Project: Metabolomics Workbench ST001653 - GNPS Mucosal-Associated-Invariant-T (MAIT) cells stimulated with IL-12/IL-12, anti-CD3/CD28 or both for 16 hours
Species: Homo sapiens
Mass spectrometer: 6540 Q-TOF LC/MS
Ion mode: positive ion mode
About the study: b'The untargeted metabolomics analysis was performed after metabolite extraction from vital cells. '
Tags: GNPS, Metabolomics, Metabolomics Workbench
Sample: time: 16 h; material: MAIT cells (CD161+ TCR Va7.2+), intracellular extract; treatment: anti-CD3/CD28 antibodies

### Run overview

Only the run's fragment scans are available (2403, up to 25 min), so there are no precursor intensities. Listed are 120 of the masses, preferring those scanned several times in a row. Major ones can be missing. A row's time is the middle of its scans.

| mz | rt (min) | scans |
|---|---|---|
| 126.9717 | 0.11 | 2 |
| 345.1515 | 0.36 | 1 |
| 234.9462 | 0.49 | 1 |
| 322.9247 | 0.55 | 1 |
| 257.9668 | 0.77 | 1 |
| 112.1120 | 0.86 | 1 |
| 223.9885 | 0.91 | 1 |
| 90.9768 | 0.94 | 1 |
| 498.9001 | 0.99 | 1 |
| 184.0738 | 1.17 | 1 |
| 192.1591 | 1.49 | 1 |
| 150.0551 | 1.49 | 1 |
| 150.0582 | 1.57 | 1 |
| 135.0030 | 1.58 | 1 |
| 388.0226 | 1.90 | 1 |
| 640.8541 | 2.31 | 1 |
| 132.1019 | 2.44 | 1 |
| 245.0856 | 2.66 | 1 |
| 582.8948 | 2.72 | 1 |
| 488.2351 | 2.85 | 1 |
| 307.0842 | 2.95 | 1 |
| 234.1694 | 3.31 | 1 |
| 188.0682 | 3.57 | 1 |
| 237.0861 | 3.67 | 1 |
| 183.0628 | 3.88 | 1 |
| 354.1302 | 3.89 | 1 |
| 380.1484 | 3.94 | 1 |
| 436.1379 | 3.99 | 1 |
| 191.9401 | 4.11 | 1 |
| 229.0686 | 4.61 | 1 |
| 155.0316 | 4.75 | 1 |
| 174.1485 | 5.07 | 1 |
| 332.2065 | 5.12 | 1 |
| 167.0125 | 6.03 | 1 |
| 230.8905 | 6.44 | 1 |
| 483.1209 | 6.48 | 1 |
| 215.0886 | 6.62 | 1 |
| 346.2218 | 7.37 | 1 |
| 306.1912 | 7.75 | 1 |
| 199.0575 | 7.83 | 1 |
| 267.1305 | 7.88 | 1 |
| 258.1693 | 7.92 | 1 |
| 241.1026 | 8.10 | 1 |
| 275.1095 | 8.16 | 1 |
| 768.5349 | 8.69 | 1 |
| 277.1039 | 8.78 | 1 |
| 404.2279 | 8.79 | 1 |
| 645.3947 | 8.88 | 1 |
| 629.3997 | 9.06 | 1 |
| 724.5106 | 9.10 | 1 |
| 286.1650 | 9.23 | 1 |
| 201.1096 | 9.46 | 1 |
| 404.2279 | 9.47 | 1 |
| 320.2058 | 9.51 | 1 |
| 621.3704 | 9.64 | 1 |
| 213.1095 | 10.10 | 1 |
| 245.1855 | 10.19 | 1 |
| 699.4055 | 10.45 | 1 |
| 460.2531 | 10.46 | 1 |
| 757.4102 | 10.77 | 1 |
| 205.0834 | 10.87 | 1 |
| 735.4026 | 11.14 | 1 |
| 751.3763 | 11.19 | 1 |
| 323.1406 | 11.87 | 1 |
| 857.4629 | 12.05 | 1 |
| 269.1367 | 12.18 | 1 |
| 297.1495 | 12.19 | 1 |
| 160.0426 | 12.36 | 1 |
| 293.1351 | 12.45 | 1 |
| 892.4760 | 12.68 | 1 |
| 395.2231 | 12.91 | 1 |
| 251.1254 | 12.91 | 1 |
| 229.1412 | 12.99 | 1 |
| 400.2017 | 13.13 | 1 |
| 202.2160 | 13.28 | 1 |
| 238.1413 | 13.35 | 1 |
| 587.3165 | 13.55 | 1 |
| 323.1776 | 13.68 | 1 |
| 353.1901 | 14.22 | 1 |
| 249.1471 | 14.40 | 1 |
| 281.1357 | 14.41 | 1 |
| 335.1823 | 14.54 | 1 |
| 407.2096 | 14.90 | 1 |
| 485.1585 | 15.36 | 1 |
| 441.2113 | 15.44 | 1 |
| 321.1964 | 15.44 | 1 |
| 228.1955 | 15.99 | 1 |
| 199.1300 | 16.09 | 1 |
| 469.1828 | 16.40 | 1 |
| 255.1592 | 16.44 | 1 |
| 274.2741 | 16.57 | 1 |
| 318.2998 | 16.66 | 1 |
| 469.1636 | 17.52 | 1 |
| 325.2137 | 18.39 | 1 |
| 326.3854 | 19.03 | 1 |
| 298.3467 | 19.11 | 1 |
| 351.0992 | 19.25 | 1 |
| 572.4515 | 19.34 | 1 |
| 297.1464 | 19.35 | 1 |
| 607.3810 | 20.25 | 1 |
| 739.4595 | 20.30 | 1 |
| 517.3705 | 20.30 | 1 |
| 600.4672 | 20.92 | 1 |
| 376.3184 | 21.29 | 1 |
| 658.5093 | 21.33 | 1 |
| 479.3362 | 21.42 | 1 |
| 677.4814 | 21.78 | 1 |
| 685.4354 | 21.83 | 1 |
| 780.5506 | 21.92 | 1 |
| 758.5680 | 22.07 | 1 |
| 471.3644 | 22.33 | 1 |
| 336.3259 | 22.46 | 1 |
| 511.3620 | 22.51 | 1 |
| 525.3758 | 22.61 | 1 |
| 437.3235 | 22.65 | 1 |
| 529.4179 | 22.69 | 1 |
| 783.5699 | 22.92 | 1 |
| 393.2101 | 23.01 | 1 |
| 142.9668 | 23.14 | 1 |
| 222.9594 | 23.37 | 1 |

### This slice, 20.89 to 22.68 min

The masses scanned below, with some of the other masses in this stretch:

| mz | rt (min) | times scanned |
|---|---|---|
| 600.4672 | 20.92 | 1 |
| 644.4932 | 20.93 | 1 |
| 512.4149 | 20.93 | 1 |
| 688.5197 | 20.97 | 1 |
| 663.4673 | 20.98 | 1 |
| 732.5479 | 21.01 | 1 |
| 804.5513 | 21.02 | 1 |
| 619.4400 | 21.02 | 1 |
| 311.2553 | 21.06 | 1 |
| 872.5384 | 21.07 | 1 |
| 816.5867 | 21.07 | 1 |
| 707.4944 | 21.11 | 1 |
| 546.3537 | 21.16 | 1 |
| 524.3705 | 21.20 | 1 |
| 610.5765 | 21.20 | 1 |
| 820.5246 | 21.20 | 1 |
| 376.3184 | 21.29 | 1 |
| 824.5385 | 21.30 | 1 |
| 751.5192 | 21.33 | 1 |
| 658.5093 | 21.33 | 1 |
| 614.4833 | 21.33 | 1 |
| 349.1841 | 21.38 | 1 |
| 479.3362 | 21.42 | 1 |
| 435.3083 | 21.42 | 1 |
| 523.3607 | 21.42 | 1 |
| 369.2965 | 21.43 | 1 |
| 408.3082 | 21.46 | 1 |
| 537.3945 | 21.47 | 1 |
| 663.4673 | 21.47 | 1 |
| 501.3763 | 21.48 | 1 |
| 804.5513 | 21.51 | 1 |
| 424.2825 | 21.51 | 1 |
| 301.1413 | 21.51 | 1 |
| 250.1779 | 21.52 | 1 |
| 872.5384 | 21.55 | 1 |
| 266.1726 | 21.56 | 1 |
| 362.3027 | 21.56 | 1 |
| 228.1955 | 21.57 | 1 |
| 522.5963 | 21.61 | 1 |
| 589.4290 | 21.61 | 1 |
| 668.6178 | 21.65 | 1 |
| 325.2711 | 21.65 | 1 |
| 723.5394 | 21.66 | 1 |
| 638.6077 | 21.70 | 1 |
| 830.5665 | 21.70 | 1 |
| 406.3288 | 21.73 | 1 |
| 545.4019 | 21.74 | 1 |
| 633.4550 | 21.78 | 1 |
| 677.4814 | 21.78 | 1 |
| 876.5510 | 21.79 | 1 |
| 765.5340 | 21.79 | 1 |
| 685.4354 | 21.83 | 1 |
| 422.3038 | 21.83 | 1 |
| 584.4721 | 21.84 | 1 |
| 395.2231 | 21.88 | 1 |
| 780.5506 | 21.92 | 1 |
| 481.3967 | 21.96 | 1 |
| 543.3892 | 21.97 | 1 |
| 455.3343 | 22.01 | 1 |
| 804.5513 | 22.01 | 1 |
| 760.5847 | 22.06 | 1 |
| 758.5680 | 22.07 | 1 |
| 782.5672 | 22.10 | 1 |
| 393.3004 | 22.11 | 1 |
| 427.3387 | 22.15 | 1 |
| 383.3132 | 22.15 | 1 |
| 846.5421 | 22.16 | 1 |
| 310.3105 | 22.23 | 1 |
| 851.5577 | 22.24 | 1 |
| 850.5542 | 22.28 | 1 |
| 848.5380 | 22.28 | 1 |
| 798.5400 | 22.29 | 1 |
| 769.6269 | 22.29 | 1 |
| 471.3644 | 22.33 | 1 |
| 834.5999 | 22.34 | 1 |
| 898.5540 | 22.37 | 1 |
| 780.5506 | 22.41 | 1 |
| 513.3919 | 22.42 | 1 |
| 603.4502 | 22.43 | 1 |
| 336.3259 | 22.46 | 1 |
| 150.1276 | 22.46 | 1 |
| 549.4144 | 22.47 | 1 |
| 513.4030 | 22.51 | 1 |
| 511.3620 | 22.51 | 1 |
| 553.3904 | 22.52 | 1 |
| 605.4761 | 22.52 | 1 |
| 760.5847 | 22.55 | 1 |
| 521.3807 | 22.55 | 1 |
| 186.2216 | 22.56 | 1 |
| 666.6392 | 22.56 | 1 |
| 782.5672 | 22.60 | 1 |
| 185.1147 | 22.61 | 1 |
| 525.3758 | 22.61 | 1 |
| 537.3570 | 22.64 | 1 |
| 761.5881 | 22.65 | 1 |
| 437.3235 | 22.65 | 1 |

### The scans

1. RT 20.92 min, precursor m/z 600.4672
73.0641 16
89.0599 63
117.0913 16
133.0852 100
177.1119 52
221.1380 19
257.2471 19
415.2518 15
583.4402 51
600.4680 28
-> [M+NH4]+ of C30H62O10. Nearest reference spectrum Polidocanol, C(CC)CCCCCCCCCOCCOCCOCCOCCOCCOCCOCCOCCOCCO; the fit is partial, so an isomer is as likely. The spectrum does not place double bonds or branches.
Assigned peaks:
- m/z 73.0641 C4H9O+
- m/z 89.0599 C4H9O2+
- m/z 117.0913 C6H13O2+
- m/z 133.0852 C6H13O3+
- m/z 177.1119 C8H17O4+
- m/z 221.1380 C10H21O5+
- m/z 257.2471 C16H33O2+
- m/z 415.2518 C18H39O10+
- m/z 583.4402 C30H63O10+ (NH3 lost)
- m/z 600.4680 precursor

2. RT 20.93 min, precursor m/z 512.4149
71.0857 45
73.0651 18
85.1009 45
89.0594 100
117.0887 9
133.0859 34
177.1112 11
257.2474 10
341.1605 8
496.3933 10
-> Ion C26H58NO8+, likely [M+NH4]+ of C26H54O8; structure open. Estimated probability 0.82.
Assigned peaks:
- m/z 71.0857 C5H11+
- m/z 73.0651 C4H9O+
- m/z 85.1009 C6H13+
- m/z 89.0594 C4H9O2+
- m/z 133.0859 C6H13O3+
- m/z 177.1112 C8H17O4+
- m/z 257.2474 C16H33O2+
Candidates for C26H54O8 [M+NH4]+, with the chance of each:
- 38% Dodecylheptaglycol, CCCCCCCCCCCCOCCOCCOCCOCCOCCOCCOCCO
- 62% none of these

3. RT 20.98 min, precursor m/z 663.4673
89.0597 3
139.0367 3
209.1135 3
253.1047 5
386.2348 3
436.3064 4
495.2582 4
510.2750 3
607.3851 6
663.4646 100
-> Tentative composition C33H68NaO11+. This ion alone may not settle the call.

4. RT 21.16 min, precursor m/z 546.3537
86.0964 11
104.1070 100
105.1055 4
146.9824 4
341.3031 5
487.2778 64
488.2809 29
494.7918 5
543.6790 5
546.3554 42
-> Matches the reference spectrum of LPC 18:0: C26H54NO7P, ion [M+Na]+. The spectrum gives chain length, not branching or attachment site.
Assigned peaks:
- m/z 86.0964 C5H12N+
- m/z 104.1070 C5H14NO+
- m/z 146.9824 C2H5NaO4P+
- m/z 341.3031 C21H41O3+
- m/z 487.2778 C23H45NaO7P+ (C3H9N lost)
- m/z 546.3554 precursor

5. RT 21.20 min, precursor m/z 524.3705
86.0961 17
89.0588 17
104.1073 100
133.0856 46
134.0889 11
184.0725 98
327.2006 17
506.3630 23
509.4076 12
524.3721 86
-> Appears at about the same time as scan 4, and together they fit one molecule, C26H54NO7P, as [M+Na]+ there and [M+H]+ here. Level 3: LPC 18:0 | C26H54NO7P | [M+H]+. Branching and the place of the chain on the backbone are not determined.
Assigned peaks:
- m/z 86.0961 C5H12N+
- m/z 104.1073 C5H14NO+
- m/z 184.0725 C5H15NO4P+
- m/z 506.3630 C26H53NO6P+ (H2O lost)
- m/z 524.3721 precursor

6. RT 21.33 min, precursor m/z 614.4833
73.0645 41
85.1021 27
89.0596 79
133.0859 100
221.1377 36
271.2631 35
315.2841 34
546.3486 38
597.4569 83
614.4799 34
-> Composition C31H68NO10+; not identified further. Estimated probability 0.99.
Assigned peaks:
- m/z 73.0645 C4H9O+
- m/z 85.1021 C6H13+
- m/z 89.0596 C4H9O2+
- m/z 133.0859 C6H13O3+
- m/z 221.1377 C10H21O5+
- m/z 271.2631 C17H35O2+
- m/z 597.4569 C31H65O10+ (NH3 lost)
- m/z 614.4799 precursor

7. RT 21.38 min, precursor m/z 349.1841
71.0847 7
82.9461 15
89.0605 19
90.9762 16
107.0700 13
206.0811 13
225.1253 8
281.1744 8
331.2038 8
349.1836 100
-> Small ions: 107.0700 C4H11O3+, 89.0605 C4H9O2+, 71.0847 C5H11+.

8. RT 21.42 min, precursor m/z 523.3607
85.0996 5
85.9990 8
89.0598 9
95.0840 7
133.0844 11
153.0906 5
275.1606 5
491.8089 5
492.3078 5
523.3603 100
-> Tentative composition C30H51O7+. This scan alone may not settle the call.

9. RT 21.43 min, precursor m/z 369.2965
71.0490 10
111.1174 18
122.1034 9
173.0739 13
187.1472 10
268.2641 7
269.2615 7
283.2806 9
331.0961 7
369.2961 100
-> Small ions: 111.1174 C8H15+.

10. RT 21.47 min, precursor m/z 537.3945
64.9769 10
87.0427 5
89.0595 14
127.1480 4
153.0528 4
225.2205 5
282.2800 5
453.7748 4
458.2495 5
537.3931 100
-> Small ions: 127.1480 C9H19+, 89.0595 C4H9O2+.

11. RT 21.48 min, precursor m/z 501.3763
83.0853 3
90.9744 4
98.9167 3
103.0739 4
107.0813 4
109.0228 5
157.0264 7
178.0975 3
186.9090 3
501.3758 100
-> Small ions: 107.0813 C3H11N2O2+, 83.0853 C6H11+.

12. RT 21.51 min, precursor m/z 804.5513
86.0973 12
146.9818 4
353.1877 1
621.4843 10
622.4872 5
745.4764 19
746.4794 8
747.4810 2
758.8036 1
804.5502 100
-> Tentative composition C44H80NNaO8P+. This scan alone may not settle the call. Estimated probability 0.82.
Assigned peaks:
- m/z 86.0973 C5H12N+
- m/z 146.9818 C2H5NaO4P+
- m/z 745.4764 C41H71NaO8P+ (C3H9N lost)
- m/z 804.5502 precursor

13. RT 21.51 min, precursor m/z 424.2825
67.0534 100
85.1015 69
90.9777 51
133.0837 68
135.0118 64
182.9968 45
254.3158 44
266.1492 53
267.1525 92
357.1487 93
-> Small ions: 85.1015 C6H13+, 67.0534 C5H7+.

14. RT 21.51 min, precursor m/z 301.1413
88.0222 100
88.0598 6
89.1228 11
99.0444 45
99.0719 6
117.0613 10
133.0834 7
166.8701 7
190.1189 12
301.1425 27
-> Tentative composition C16H22NaO4+. This scan alone may not settle the call. Much of the strong signal is not assigned to this ion.

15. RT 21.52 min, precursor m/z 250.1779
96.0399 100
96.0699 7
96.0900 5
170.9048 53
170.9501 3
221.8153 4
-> Tentative composition C13H25NNaO2+. This ion alone may not settle the call. Much of the strong signal is not assigned to this ion.

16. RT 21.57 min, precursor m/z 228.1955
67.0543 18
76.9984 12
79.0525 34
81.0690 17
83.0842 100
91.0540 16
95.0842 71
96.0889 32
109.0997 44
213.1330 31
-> Tentative composition C13H26NO2+.

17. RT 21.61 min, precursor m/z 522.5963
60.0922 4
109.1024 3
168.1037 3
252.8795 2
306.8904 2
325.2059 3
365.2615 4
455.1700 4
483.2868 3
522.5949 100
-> Tentative composition C36H76N+.

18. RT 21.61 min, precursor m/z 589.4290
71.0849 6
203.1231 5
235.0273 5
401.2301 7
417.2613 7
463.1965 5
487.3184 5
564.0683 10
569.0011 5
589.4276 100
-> Tentative composition C30H62NaO9+. This ion alone may not settle the call.

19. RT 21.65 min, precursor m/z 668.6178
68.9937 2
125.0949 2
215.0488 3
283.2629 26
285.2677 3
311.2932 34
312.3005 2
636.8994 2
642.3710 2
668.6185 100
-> Tentative composition C41H82NO5+. Estimated probability 0.81.
Assigned peaks:
- m/z 283.2629 C18H35O2+
- m/z 311.2932 C20H39O2+
- m/z 668.6185 precursor

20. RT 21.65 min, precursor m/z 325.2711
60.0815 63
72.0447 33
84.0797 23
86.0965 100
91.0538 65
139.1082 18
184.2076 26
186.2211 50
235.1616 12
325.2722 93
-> Small ions: 91.0538 C7H7+, 86.0965 C5H12N+, 72.0447 C3H6NO+, 60.0815 C3H10N+.

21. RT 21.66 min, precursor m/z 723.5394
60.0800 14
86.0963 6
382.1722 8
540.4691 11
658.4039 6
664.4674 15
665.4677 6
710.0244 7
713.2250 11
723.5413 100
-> Tentatively the lipid SM 34:2;O2 (C39H77N2O6P, [M+Na]+).

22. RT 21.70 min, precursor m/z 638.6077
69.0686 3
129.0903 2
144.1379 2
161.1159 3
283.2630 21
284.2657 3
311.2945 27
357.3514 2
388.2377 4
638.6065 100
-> Tentative composition C40H80NO4+. Estimated probability 0.81.
Assigned peaks:
- m/z 129.0903 C7H13O2+
- m/z 144.1379 C8H18NO+
- m/z 283.2630 C18H35O2+
- m/z 311.2945 C20H39O2+
- m/z 638.6065 precursor

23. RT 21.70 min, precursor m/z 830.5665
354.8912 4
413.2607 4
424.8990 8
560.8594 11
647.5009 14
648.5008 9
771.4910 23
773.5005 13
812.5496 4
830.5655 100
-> Tentatively the lipid PC O-38:6;O (C46H82NO8P, [M+Na]+). Estimated probability 0.57.
Assigned peaks:
- m/z 771.4910 C43H73NaO8P+ (C3H9N lost)
- m/z 773.5005 C42H73NNaO8P+•
- m/z 830.5655 precursor

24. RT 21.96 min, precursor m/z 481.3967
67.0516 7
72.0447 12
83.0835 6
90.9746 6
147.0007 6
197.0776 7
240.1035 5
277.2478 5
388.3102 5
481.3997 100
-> Small ions: 72.0447 C3H6NO+.

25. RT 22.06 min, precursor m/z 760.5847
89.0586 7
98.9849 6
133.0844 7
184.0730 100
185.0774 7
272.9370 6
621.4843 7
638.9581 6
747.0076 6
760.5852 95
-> phosphatidylcholine; PC 34:1; C42H82NO8P; [M+H]+.
Assigned peaks:
- m/z 98.9849 H4O4P+
- m/z 184.0730 C5H15NO4P+
- m/z 621.4843 C34H70O7P+
- m/z 760.5852 precursor

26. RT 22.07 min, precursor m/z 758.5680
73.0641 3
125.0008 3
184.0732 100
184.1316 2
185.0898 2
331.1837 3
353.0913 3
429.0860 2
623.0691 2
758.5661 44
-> [M+H]+ of PC 34:2, C42H80NO8P (rule-based lipid annotation).
Assigned peaks:
- m/z 184.0732 C5H15NO4P+
- m/z 758.5661 precursor

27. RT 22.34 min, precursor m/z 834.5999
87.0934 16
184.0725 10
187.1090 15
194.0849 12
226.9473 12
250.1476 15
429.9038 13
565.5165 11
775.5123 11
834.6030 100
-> phosphatidylcholine; PC 40:6; C48H84NO8P; [M+H]+.
Assigned peaks:
- m/z 184.0725 C5H15NO4P+
- m/z 565.5165 C36H69O4+
- m/z 834.6030 precursor

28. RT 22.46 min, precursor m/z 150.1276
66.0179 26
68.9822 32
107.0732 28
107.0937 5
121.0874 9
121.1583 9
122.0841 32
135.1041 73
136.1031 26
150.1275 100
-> Composition C10H16N+; not identified further.

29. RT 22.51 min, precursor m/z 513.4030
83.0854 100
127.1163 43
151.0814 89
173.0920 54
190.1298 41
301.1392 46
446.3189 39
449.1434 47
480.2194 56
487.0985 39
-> Small ions: 173.0920 C7H13N2O3+, 83.0854 C6H11+.

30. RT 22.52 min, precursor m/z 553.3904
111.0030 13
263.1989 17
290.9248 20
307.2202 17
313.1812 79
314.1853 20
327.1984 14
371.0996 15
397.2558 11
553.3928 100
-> Tentative composition C30H58NaO5S+. This scan alone may not settle the call.

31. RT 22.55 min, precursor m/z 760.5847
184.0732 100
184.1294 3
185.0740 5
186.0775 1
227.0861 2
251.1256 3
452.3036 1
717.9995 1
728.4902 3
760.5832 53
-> phosphatidylcholine; PC 34:1; C42H82NO8P; [M+H]+.
Assigned peaks:
- m/z 184.0732 C5H15NO4P+
- m/z 760.5832 precursor

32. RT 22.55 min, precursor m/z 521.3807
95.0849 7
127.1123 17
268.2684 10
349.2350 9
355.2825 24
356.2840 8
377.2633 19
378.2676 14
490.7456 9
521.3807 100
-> Tentative composition C29H54NaO6+.

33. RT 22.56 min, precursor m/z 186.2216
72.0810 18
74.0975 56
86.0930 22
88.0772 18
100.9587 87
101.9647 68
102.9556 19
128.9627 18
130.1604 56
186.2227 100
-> Composition C12H28N+; not identified further. This scan alone may not settle the call. Much of the strong signal is not assigned to this ion.

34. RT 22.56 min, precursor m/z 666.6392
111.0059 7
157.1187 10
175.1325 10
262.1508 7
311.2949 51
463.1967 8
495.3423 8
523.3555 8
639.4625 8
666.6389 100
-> Tentative composition C42H84NO4+.

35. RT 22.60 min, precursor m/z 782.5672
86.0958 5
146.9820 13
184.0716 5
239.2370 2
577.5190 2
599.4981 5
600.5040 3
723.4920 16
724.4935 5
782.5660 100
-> Comes out with scan 31, and together they fit one molecule, C42H82NO8P, as [M+H]+ there and [M+Na]+ here. Probably PC 34:1, C42H82NO8P, as [M+Na]+. Estimated probability 0.74.
Assigned peaks:
- m/z 86.0958 C5H12N+
- m/z 146.9820 C2H5NaO4P+
- m/z 239.2370 C16H31O+
- m/z 723.4920 C39H73NaO8P+ (C3H9N lost)
- m/z 782.5660 precursor

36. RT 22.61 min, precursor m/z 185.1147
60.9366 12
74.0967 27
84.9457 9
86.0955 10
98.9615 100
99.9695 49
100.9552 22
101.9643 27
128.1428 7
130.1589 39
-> Small ions: 74.0967 C4H12N+.

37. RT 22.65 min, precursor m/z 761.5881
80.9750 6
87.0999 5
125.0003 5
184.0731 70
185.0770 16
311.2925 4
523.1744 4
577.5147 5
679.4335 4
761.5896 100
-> Probably PC 34:1, C42H82NO8P, as [M+H]+. The selected precursor is its M+1 isotope peak. Estimated probability 0.81.

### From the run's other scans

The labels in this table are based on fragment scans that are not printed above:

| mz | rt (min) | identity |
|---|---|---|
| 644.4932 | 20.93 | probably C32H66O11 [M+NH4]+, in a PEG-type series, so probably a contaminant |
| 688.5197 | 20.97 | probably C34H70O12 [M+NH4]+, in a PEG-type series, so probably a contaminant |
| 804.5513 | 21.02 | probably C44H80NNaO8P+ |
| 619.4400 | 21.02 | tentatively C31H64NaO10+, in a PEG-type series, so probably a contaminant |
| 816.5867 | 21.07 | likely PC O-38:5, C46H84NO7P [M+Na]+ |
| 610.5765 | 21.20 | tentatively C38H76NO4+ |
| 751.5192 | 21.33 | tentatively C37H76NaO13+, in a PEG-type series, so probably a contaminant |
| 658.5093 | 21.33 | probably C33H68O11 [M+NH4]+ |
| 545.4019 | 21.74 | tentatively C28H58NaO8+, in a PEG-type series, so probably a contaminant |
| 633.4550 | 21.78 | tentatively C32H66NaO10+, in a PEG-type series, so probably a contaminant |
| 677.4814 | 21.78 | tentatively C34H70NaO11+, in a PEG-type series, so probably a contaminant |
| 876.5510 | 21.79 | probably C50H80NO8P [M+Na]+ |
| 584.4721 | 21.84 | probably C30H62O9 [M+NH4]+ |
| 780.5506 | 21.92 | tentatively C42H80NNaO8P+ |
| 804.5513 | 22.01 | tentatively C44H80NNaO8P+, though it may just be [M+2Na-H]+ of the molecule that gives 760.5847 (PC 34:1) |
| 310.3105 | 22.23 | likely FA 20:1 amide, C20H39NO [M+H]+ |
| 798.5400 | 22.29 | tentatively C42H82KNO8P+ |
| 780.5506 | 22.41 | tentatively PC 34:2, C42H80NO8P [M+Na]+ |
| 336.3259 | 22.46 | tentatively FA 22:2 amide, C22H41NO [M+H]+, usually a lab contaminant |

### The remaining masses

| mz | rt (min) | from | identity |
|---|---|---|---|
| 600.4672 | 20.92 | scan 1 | tentatively Polidocanol or an isomer, C30H62O10 [M+NH4]+, usually a lab contaminant |
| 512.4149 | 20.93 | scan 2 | probably C26H54O8 [M+NH4]+, in a PEG-type series, so probably a contaminant |
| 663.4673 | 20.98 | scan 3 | tentatively C33H68NaO11+, in a PEG-type series, so probably a contaminant |
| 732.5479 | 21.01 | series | likely an ethoxylated polymer, in a series with steps of C2H4O |
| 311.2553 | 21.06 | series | likely an ethoxylated polymer, in a series with steps of C2H4O |
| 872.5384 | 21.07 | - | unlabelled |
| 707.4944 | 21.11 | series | likely an ethoxylated polymer, in a series with steps of C2H4O |
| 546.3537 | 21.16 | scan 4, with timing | probably [M+Na]+ of the molecule that gives 524.3705 (LPC 18:0) |
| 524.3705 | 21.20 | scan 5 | LPC 18:0, C26H54NO7P [M+H]+ |
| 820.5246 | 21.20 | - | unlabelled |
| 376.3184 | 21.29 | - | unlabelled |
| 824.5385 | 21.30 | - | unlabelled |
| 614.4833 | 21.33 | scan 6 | C31H68NO10+ |
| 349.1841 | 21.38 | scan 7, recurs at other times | unlabelled (perhaps background, or a peak's tail) |
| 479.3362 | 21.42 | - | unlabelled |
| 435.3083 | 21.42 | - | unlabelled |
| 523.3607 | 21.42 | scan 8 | tentatively C30H51O7+ |
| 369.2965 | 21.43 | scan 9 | unlabelled |
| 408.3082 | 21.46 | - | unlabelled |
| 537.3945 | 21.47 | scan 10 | unlabelled |
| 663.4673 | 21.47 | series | likely an ethoxylated polymer, in a series with steps of C2H4O |
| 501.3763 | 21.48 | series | likely an ethoxylated polymer, in a series with steps of C2H4O |
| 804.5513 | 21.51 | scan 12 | tentatively C44H80NNaO8P+ |
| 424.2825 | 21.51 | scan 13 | unlabelled |
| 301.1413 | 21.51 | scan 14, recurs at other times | tentatively C16H22NaO4+ (the spectrum may be mixed) (perhaps background, or a peak's tail) |
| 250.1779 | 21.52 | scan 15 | tentatively C13H25NNaO2+ (the spectrum may be mixed) |
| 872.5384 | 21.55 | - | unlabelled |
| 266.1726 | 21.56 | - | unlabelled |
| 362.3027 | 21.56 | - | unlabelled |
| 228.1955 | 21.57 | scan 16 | tentatively C13H26NO2+ |
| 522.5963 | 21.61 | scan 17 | tentatively C36H76N+ |
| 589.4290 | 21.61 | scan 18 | tentatively C30H62NaO9+, in a PEG-type series, so probably a contaminant |
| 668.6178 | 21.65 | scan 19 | tentatively C41H82NO5+ |
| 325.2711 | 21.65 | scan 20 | unlabelled |
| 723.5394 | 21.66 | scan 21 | tentatively SM 34:2;O2, C39H77N2O6P [M+Na]+ |
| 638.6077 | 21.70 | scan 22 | tentatively C40H80NO4+ |
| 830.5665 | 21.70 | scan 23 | tentatively PC O-38:6;O, C46H82NO8P [M+Na]+ |
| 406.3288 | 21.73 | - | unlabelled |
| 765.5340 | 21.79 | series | likely an ethoxylated polymer, in a series with steps of C2H4O |
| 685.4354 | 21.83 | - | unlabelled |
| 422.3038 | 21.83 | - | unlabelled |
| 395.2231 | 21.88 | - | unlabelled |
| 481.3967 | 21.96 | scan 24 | unlabelled |
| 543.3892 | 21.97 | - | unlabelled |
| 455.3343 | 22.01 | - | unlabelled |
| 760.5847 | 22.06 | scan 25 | PC 34:1, C42H82NO8P [M+H]+ |
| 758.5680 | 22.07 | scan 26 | PC 34:2, C42H80NO8P [M+H]+ |
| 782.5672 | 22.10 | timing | probably [M+Na]+ of the molecule that gives 760.5847 (PC 34:1) |
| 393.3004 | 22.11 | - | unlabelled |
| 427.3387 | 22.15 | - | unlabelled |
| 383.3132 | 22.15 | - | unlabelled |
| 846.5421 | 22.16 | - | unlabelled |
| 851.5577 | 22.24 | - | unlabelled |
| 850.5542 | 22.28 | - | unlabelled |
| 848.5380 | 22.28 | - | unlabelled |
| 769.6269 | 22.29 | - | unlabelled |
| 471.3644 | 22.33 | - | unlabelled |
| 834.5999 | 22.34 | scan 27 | PC 40:6, C48H84NO8P [M+H]+ |
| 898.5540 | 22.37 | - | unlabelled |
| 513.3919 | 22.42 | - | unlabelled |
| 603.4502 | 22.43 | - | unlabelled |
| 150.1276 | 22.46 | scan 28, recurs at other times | probably C10H16N+ (perhaps background, or a peak's tail) |
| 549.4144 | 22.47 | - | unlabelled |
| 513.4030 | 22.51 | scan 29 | unlabelled |
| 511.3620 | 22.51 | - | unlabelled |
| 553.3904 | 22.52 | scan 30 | tentatively C30H58NaO5S+ |
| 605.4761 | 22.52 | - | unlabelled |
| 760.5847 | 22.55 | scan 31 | PC 34:1, C42H82NO8P [M+H]+ |
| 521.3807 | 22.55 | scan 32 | tentatively C29H54NaO6+ |
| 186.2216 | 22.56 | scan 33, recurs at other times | probably C12H28N+ (the spectrum may be mixed) (perhaps background, or a peak's tail) |
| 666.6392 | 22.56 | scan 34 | tentatively C42H84NO4+ |
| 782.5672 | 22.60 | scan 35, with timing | probably [M+Na]+ of the molecule that gives 760.5847 (PC 34:1) |
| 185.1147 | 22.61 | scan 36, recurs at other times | unlabelled (perhaps background, or a peak's tail) |
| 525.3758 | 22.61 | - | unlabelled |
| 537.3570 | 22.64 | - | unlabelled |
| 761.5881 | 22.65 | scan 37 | perhaps an isotope peak of C42H83NO8P+ |
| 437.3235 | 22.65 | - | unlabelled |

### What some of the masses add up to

- At 21.20 min, 2 masses probably come from one molecule, LPC 18:0 (C26H54NO7P): 524.3705 [M+H]+ and 546.3537 [M+Na]+.
- At 22.06 min, 2 masses probably come from one molecule, PC 34:1 (C42H82NO8P): 760.5847 [M+H]+ and 782.5672 [M+Na]+.
- At 22.55 min, 2 masses probably come from one molecule, PC 34:1 (C42H82NO8P): 760.5847 [M+H]+ and 782.5672 [M+Na]+.